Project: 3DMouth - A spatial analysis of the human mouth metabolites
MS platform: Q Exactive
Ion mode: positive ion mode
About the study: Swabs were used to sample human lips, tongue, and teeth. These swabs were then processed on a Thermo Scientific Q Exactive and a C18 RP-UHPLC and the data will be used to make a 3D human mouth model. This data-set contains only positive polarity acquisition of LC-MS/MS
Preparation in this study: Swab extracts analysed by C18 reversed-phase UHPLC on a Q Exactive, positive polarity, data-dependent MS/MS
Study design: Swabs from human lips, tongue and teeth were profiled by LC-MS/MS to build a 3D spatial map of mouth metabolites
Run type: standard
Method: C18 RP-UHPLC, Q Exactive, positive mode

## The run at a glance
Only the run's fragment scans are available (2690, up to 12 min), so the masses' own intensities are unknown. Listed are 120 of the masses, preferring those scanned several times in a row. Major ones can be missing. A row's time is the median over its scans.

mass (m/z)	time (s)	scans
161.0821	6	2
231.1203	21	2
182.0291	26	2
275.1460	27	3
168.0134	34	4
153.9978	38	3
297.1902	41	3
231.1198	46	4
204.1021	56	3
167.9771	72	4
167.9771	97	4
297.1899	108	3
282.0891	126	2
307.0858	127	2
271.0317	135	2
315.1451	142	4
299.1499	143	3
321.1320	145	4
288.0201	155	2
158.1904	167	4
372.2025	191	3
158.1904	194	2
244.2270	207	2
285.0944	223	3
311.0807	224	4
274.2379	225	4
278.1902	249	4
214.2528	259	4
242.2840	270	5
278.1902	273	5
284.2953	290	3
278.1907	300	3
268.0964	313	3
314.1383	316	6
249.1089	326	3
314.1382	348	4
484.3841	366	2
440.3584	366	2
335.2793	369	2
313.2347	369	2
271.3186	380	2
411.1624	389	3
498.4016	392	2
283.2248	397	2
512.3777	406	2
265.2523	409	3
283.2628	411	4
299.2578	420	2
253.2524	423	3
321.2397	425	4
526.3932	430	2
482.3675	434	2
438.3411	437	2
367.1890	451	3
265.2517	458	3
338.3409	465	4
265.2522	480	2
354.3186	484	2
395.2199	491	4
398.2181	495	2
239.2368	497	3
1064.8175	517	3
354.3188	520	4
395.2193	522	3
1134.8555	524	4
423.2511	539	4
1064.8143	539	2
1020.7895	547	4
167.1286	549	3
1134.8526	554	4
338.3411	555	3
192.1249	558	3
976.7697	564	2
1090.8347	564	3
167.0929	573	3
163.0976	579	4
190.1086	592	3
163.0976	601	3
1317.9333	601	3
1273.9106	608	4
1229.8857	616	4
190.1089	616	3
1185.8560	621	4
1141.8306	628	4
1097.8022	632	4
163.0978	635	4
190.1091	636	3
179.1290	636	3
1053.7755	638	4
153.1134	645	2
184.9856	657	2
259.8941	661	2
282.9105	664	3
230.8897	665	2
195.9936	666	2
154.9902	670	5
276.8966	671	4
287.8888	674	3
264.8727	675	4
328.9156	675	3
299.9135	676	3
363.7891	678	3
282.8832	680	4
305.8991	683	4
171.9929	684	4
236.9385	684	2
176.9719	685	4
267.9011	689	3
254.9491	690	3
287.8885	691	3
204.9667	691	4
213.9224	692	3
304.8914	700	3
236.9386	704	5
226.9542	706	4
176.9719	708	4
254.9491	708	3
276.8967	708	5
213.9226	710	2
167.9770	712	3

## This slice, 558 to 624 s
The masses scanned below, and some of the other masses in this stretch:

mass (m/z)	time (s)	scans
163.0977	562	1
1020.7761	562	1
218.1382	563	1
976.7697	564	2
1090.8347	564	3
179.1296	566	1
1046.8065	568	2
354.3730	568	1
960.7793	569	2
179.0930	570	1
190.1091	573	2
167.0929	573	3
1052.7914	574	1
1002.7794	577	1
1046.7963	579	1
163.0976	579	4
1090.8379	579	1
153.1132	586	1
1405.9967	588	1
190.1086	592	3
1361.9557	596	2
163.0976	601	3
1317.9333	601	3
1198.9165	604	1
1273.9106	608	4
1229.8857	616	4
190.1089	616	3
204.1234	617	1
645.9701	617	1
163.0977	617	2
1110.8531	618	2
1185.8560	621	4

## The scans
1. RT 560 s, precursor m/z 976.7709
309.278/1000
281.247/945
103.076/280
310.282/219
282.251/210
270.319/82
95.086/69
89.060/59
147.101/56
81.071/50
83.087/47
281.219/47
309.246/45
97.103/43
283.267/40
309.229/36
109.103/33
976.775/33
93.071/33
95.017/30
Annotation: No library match. No confident formula. By mass alone: 89.060 C4H9O2+, 81.071 C6H9+.

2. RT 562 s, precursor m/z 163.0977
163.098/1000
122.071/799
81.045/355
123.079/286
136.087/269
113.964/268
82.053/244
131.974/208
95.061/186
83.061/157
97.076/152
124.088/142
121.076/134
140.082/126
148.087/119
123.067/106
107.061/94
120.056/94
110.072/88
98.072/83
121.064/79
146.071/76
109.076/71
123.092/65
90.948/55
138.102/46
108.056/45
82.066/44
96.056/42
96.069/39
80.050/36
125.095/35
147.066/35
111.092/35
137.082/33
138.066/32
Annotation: Composition C8H11N4+; not identified further.
Peak formulas, by exact mass:
- 80.050: C5H6N+ (C3H5N3 lost)
- 81.045: C4H5N2+ (C4H6N2 lost)
- 82.066: C5H8N+ (C3H3N3 lost)
- 83.061: C4H7N2+ (C4H4N2 lost)
- 95.061: C5H7N2+ (C3H4N2 lost)
- 96.056: C4H6N3+ (C4H5N lost)
- 97.076: C5H9N2+ (C3H2N2 lost)
- 98.072: C4H8N3+ (C4H3N lost)
- 107.061: C6H7N2+ (C2H4N2 lost)
- 108.056: C5H6N3+ (C3H5N lost)
- 109.076: C6H9N2+ (C2H2N2 lost)
- 110.072: C5H8N3+ (C3H3N lost)
- 120.056: C6H6N3+ (C2H5N lost)
- 121.076: C7H9N2+ (CH2N2 lost)
- 122.071: C6H8N3+ (C2H3N lost)
- 123.067: C5H7N4+ (C3H4 lost)
- 123.092: C7H11N2+ (CN2 lost)
- 124.088: C6H10N3+ (C2HN lost)
- 136.087: C7H10N3+ (HCN lost)
- 137.082: C6H9N4+ (C2H2 lost)
- 146.071: C8H8N3+ (NH3 lost)
- 147.066: C7H7N4+ (CH4 lost)
- 163.098: C8H11N4+ (precursor)

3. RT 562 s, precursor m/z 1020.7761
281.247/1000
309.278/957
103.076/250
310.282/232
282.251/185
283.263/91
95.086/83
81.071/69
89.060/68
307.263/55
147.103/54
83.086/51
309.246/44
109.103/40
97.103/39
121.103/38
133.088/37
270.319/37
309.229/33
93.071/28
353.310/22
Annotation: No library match. No confident formula. By mass alone: 89.060 C4H9O2+, 83.086 C6H11+.

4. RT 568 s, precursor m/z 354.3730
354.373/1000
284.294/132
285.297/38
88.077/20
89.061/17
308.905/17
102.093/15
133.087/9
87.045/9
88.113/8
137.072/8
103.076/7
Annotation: Likely formula C23H47NO ([M+H]+, ion C23H48NO+). Likely class: Fatty Acyls.
Peak formulas, by exact mass:
- 88.077: C4H10NO+
- 88.113: C5H14N+
- 102.093: C5H12NO+
- 284.294: C18H38NO+ (C5H10 lost)
- 354.373: C23H48NO+ (precursor)
Possible structures for C23H47NO [M+H]+ (probability):
- amylamine-C18:0, CCCCCCCCCCCCCCCCCC(=O)NCCCCC: 0.11
- N-(3-methylbutyl)octadecanamide, CCCCCCCCCCCCCCCCCC(=O)NCCC(C)C: 0.09
- CCCCCCCCCCCCCCCCCC(=O)NCC(C)CC (in silico): 0.07
- none of these: 0.73

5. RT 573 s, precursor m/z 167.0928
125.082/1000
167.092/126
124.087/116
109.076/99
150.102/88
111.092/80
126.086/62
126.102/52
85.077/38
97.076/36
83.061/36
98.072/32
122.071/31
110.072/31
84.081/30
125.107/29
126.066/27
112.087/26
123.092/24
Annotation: Likely formula C7H10N4O ([M+H]+, ion C7H11N4O+). Likely class: Organonitrogen compounds.
Peak formulas, by exact mass:
- 109.076: C6H9N2+ (CH2N2O lost)
- 111.092: C6H11N2+ (CN2O lost)
- 124.087: C6H10N3+ (HNCO lost)
- 125.082: C5H9N4+ (C2H2O lost)
- 167.092: C7H11N4O+ (precursor)
Possible structures for C7H10N4O [M+H]+ (probability):
- CC(=O)Nc1nc(C)nc(C)n1 (in silico): 0.06
- CC(=O)Nc1nnc(C)c(C)n1 (in silico): 0.05
- N-[6-(methylamino)pyrimidin-4-yl]acetamide, CNc1cc(NC(C)=O)ncn1: 0.04
- none of these: 0.85

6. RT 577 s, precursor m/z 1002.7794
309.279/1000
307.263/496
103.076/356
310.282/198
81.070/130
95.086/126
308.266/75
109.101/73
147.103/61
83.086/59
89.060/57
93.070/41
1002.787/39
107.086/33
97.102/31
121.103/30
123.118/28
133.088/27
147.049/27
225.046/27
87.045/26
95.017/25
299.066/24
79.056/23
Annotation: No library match. No confident formula. By mass alone: 89.060 C4H9O2+, 83.086 C6H11+.

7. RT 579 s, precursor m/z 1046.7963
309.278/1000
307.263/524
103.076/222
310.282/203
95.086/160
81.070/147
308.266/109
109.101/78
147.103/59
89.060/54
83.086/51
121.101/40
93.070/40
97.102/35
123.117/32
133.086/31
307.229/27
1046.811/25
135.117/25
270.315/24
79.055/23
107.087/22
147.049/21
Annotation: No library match. No confident formula. By mass alone: 89.060 C4H9O2+, 83.086 C6H11+.

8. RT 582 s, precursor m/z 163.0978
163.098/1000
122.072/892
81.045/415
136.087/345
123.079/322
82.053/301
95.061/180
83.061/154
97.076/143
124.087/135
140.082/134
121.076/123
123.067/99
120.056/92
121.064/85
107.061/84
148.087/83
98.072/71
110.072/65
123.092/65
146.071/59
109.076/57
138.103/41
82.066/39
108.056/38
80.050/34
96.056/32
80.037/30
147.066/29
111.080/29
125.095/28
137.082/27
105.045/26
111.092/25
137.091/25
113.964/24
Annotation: Composition C8H11N4+; not identified further.
Peak formulas, by exact mass:
- 81.045: C4H5N2+ (C4H6N2 lost)
- 82.066: C5H8N+ (C3H3N3 lost)
- 83.061: C4H7N2+ (C4H4N2 lost)
- 95.061: C5H7N2+ (C3H4N2 lost)
- 97.076: C5H9N2+ (C3H2N2 lost)
- 98.072: C4H8N3+ (C4H3N lost)
- 107.061: C6H7N2+ (C2H4N2 lost)
- 108.056: C5H6N3+ (C3H5N lost)
- 109.076: C6H9N2+ (C2H2N2 lost)
- 110.072: C5H8N3+ (C3H3N lost)
- 120.056: C6H6N3+ (C2H5N lost)
- 121.076: C7H9N2+ (CH2N2 lost)
- 122.072: C6H8N3+ (C2H3N lost)
- 123.067: C5H7N4+ (C3H4 lost)
- 123.092: C7H11N2+ (CN2 lost)
- 124.087: C6H10N3+ (C2HN lost)
- 136.087: C7H10N3+ (HCN lost)
- 146.071: C8H8N3+ (NH3 lost)
- 163.098: C8H11N4+ (precursor)

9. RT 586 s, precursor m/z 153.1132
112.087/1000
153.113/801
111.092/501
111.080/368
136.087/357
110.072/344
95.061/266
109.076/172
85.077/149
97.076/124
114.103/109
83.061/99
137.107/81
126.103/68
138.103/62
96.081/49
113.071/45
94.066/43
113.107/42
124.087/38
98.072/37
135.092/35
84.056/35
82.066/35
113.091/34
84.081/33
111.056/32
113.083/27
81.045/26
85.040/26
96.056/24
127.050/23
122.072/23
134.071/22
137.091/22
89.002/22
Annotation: Composition C7H13N4+; not identified further.
Peak formulas, by exact mass:
- 83.061: C4H7N2+ (C3H6N2 lost)
- 85.077: C4H9N2+ (C3H4N2 lost)
- 94.066: C6H8N+ (CH5N3 lost)
- 95.061: C5H7N2+ (C2H6N2 lost)
- 96.081: C6H10N+ (CH3N3 lost)
- 97.076: C5H9N2+ (C2H4N2 lost)
- 109.076: C6H9N2+ (CH4N2 lost)
- 110.072: C5H8N3+ (C2H5N lost)
- 111.092: C6H11N2+ (CH2N2 lost)
- 112.087: C5H10N3+ (C2H3N lost)
- 113.107: C6H13N2+ (CN2 lost)
- 114.103: C5H12N3+ (C2HN lost)
- 126.103: C6H12N3+ (HCN lost)
- 136.087: C7H10N3+ (NH3 lost)
- 153.113: C7H13N4+ (precursor)

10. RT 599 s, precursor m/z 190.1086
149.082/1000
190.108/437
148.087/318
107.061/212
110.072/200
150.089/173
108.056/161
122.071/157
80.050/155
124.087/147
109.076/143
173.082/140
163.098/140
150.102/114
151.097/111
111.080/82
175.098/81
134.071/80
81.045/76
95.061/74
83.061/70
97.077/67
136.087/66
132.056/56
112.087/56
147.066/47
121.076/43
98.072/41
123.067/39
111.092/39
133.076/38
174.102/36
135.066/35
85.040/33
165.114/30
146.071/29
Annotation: Composition C9H12N5+; not identified further.
Peak formulas, by exact mass:
- 80.050: C5H6N+
- 81.045: C4H5N2+
- 83.061: C4H7N2+
- 95.061: C5H7N2+ (C4H5N3 lost)
- 97.077: C5H9N2+ (C4H3N3 lost)
- 98.072: C4H8N3+ (C5H4N2 lost)
- 107.061: C6H7N2+ (C3H5N3 lost)
- 108.056: C5H6N3+ (C4H6N2 lost)
- 109.076: C6H9N2+ (C3H3N3 lost)
- 110.072: C5H8N3+ (C4H4N2 lost)
- 112.087: C5H10N3+ (C4H2N2 lost)
- 121.076: C7H9N2+ (C2H3N3 lost)
- 122.071: C6H8N3+ (C3H4N2 lost)
- 124.087: C6H10N3+ (C3H2N2 lost)
- 132.056: C7H6N3+ (C2H6N2 lost)
- 134.071: C7H8N3+ (C2H4N2 lost)
- 136.087: C7H10N3+ (C2H2N2 lost)
- 147.066: C7H7N4+ (C2H5N lost)
- 148.087: C8H10N3+ (CH2N2 lost)
- 149.082: C7H9N4+ (C2H3N lost)
- 150.102: C8H12N3+ (CN2 lost)
- 151.097: C7H11N4+ (C2HN lost)
- 163.098: C8H11N4+ (HCN lost)
- 173.082: C9H9N4+ (NH3 lost)
- 190.108: C9H12N5+ (precursor)

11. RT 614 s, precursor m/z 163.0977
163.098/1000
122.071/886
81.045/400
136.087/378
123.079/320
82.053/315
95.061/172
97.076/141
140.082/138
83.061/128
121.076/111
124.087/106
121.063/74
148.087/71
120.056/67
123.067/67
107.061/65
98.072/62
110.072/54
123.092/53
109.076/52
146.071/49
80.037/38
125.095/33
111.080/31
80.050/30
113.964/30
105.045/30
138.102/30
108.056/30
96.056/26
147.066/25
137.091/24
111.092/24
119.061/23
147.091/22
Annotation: Composition C8H11N4+; not identified further.
Peak formulas, by exact mass:
- 81.045: C4H5N2+ (C4H6N2 lost)
- 83.061: C4H7N2+ (C4H4N2 lost)
- 95.061: C5H7N2+ (C3H4N2 lost)
- 97.076: C5H9N2+ (C3H2N2 lost)
- 98.072: C4H8N3+ (C4H3N lost)
- 107.061: C6H7N2+ (C2H4N2 lost)
- 109.076: C6H9N2+ (C2H2N2 lost)
- 110.072: C5H8N3+ (C3H3N lost)
- 120.056: C6H6N3+ (C2H5N lost)
- 121.076: C7H9N2+ (CH2N2 lost)
- 122.071: C6H8N3+ (C2H3N lost)
- 123.067: C5H7N4+ (C3H4 lost)
- 123.092: C7H11N2+ (CN2 lost)
- 124.087: C6H10N3+ (C2HN lost)
- 136.087: C7H10N3+ (HCN lost)
- 146.071: C8H8N3+ (NH3 lost)
- 163.098: C8H11N4+ (precursor)

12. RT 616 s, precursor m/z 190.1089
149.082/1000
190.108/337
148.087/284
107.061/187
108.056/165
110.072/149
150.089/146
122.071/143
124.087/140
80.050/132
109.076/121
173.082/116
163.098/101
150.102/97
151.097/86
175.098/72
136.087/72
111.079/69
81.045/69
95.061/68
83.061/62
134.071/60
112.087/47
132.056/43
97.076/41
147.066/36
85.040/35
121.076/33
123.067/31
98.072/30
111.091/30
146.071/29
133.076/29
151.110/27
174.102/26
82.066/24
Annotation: Composition C9H12N5+; not identified further.
Peak formulas, by exact mass:
- 80.050: C5H6N+
- 81.045: C4H5N2+
- 83.061: C4H7N2+
- 95.061: C5H7N2+ (C4H5N3 lost)
- 97.076: C5H9N2+ (C4H3N3 lost)
- 107.061: C6H7N2+ (C3H5N3 lost)
- 108.056: C5H6N3+ (C4H6N2 lost)
- 109.076: C6H9N2+ (C3H3N3 lost)
- 110.072: C5H8N3+ (C4H4N2 lost)
- 112.087: C5H10N3+ (C4H2N2 lost)
- 122.071: C6H8N3+ (C3H4N2 lost)
- 124.087: C6H10N3+ (C3H2N2 lost)
- 132.056: C7H6N3+ (C2H6N2 lost)
- 134.071: C7H8N3+ (C2H4N2 lost)
- 136.087: C7H10N3+ (C2H2N2 lost)
- 148.087: C8H10N3+ (CH2N2 lost)
- 149.082: C7H9N4+ (C2H3N lost)
- 150.102: C8H12N3+ (CN2 lost)
- 151.097: C7H11N4+ (C2HN lost)
- 163.098: C8H11N4+ (HCN lost)
- 173.082: C9H9N4+ (NH3 lost)
- 190.108: C9H12N5+ (precursor)

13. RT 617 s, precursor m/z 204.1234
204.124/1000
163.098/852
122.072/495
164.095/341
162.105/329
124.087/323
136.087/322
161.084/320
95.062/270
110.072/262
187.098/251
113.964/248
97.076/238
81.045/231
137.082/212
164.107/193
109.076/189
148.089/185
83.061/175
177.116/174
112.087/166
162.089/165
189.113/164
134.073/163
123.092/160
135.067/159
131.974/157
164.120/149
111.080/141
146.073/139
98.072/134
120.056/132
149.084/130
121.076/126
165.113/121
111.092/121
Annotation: Composition C10H14N5+; not identified further.
Peak formulas, by exact mass:
- 81.045: C4H5N2+
- 83.061: C4H7N2+
- 95.062: C5H7N2+
- 97.076: C5H9N2+
- 98.072: C4H8N3+
- 109.076: C6H9N2+ (C4H5N3 lost)
- 110.072: C5H8N3+ (C5H6N2 lost)
- 111.092: C6H11N2+ (C4H3N3 lost)
- 112.087: C5H10N3+ (C5H4N2 lost)
- 120.056: C6H6N3+ (C4H8N2 lost)
- 121.076: C7H9N2+ (C3H5N3 lost)
- 122.072: C6H8N3+ (C4H6N2 lost)
- 123.092: C7H11N2+ (C3H3N3 lost)
- 124.087: C6H10N3+ (C4H4N2 lost)
- 134.073: C7H8N3+ (C3H6N2 lost)
- 135.067: C6H7N4+ (C4H7N lost)
- 136.087: C7H10N3+ (C3H4N2 lost)
- 137.082: C6H9N4+ (C4H5N lost)
- 146.073: C8H8N3+ (C2H6N2 lost)
- 148.089: C8H10N3+ (C2H4N2 lost)
- 149.084: C7H9N4+ (C3H5N lost)
- 161.084: C8H9N4+ (C2H5N lost)
- 162.105: C9H12N3+ (CH2N2 lost)
- 163.098: C8H11N4+ (C2H3N lost)
- 164.095: C7H10N5+ (C3H4 lost)
- 164.120: C9H14N3+ (CN2 lost)
- 165.113: C8H13N4+ (C2HN lost)
- 177.116: C9H13N4+ (HCN lost)
- 187.098: C10H11N4+ (NH3 lost)
- 204.124: C10H14N5+ (precursor)

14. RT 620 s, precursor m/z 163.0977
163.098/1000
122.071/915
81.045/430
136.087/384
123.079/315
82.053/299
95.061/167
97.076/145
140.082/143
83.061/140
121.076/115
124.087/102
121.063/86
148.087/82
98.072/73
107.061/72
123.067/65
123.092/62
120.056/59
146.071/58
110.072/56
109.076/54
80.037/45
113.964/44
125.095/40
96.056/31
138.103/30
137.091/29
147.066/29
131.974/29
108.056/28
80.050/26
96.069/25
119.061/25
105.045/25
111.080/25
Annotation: Composition C8H11N4+; not identified further.
Peak formulas, by exact mass:
- 81.045: C4H5N2+ (C4H6N2 lost)
- 83.061: C4H7N2+ (C4H4N2 lost)
- 95.061: C5H7N2+ (C3H4N2 lost)
- 97.076: C5H9N2+ (C3H2N2 lost)
- 98.072: C4H8N3+ (C4H3N lost)
- 107.061: C6H7N2+ (C2H4N2 lost)
- 109.076: C6H9N2+ (C2H2N2 lost)
- 110.072: C5H8N3+ (C3H3N lost)
- 120.056: C6H6N3+ (C2H5N lost)
- 121.076: C7H9N2+ (CH2N2 lost)
- 122.071: C6H8N3+ (C2H3N lost)
- 123.067: C5H7N4+ (C3H4 lost)
- 123.092: C7H11N2+ (CN2 lost)
- 124.087: C6H10N3+ (C2HN lost)
- 136.087: C7H10N3+ (HCN lost)
- 146.071: C8H8N3+ (NH3 lost)
- 163.098: C8H11N4+ (precursor)

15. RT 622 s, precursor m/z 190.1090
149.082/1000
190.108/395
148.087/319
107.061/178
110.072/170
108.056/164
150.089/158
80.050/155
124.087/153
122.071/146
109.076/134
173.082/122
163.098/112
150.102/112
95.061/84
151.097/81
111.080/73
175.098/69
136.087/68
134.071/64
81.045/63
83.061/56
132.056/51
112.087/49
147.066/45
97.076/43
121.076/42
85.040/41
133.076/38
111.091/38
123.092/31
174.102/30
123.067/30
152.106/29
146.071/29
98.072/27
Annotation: Composition C9H12N5+; not identified further.
Peak formulas, by exact mass:
- 80.050: C5H6N+
- 81.045: C4H5N2+
- 83.061: C4H7N2+
- 95.061: C5H7N2+ (C4H5N3 lost)
- 97.076: C5H9N2+ (C4H3N3 lost)
- 107.061: C6H7N2+ (C3H5N3 lost)
- 108.056: C5H6N3+ (C4H6N2 lost)
- 109.076: C6H9N2+ (C3H3N3 lost)
- 110.072: C5H8N3+ (C4H4N2 lost)
- 112.087: C5H10N3+ (C4H2N2 lost)
- 121.076: C7H9N2+ (C2H3N3 lost)
- 122.071: C6H8N3+ (C3H4N2 lost)
- 124.087: C6H10N3+ (C3H2N2 lost)
- 132.056: C7H6N3+ (C2H6N2 lost)
- 134.071: C7H8N3+ (C2H4N2 lost)
- 136.087: C7H10N3+ (C2H2N2 lost)
- 147.066: C7H7N4+ (C2H5N lost)
- 148.087: C8H10N3+ (CH2N2 lost)
- 149.082: C7H9N4+ (C2H3N lost)
- 150.102: C8H12N3+ (CN2 lost)
- 151.097: C7H11N4+ (C2HN lost)
- 163.098: C8H11N4+ (HCN lost)
- 173.082: C9H9N4+ (NH3 lost)
- 190.108: C9H12N5+ (precursor)

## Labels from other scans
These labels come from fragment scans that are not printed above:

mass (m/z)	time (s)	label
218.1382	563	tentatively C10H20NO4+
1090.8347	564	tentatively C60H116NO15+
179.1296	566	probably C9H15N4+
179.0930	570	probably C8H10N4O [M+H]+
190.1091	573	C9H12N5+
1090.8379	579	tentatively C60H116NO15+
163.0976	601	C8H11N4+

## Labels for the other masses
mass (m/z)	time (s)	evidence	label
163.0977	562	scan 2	C8H11N4+
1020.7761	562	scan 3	unknown
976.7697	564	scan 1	unknown
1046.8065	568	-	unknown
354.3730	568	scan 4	probably C23H47NO [M+H]+
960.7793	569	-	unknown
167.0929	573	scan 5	probably C7H10N4O [M+H]+
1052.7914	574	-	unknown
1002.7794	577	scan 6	unknown
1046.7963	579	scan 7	unknown
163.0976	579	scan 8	C8H11N4+
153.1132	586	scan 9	C7H13N4+
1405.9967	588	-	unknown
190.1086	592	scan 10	C9H12N5+
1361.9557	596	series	probably a PEG-type polymer or detergent, one of a series 44.026 Da apart in neutral mass
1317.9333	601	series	probably a PEG-type polymer or detergent, one of a series 44.026 Da apart in neutral mass
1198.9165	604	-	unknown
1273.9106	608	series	probably a PEG-type polymer or detergent, one of a series 44.026 Da apart in neutral mass
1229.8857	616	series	probably a PEG-type polymer or detergent, one of a series 44.026 Da apart in neutral mass
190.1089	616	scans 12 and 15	C9H12N5+
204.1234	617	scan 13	C10H14N5+
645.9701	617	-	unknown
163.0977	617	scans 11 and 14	C8H11N4+
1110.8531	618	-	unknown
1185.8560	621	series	probably a PEG-type polymer or detergent, one of a series 44.026 Da apart in neutral mass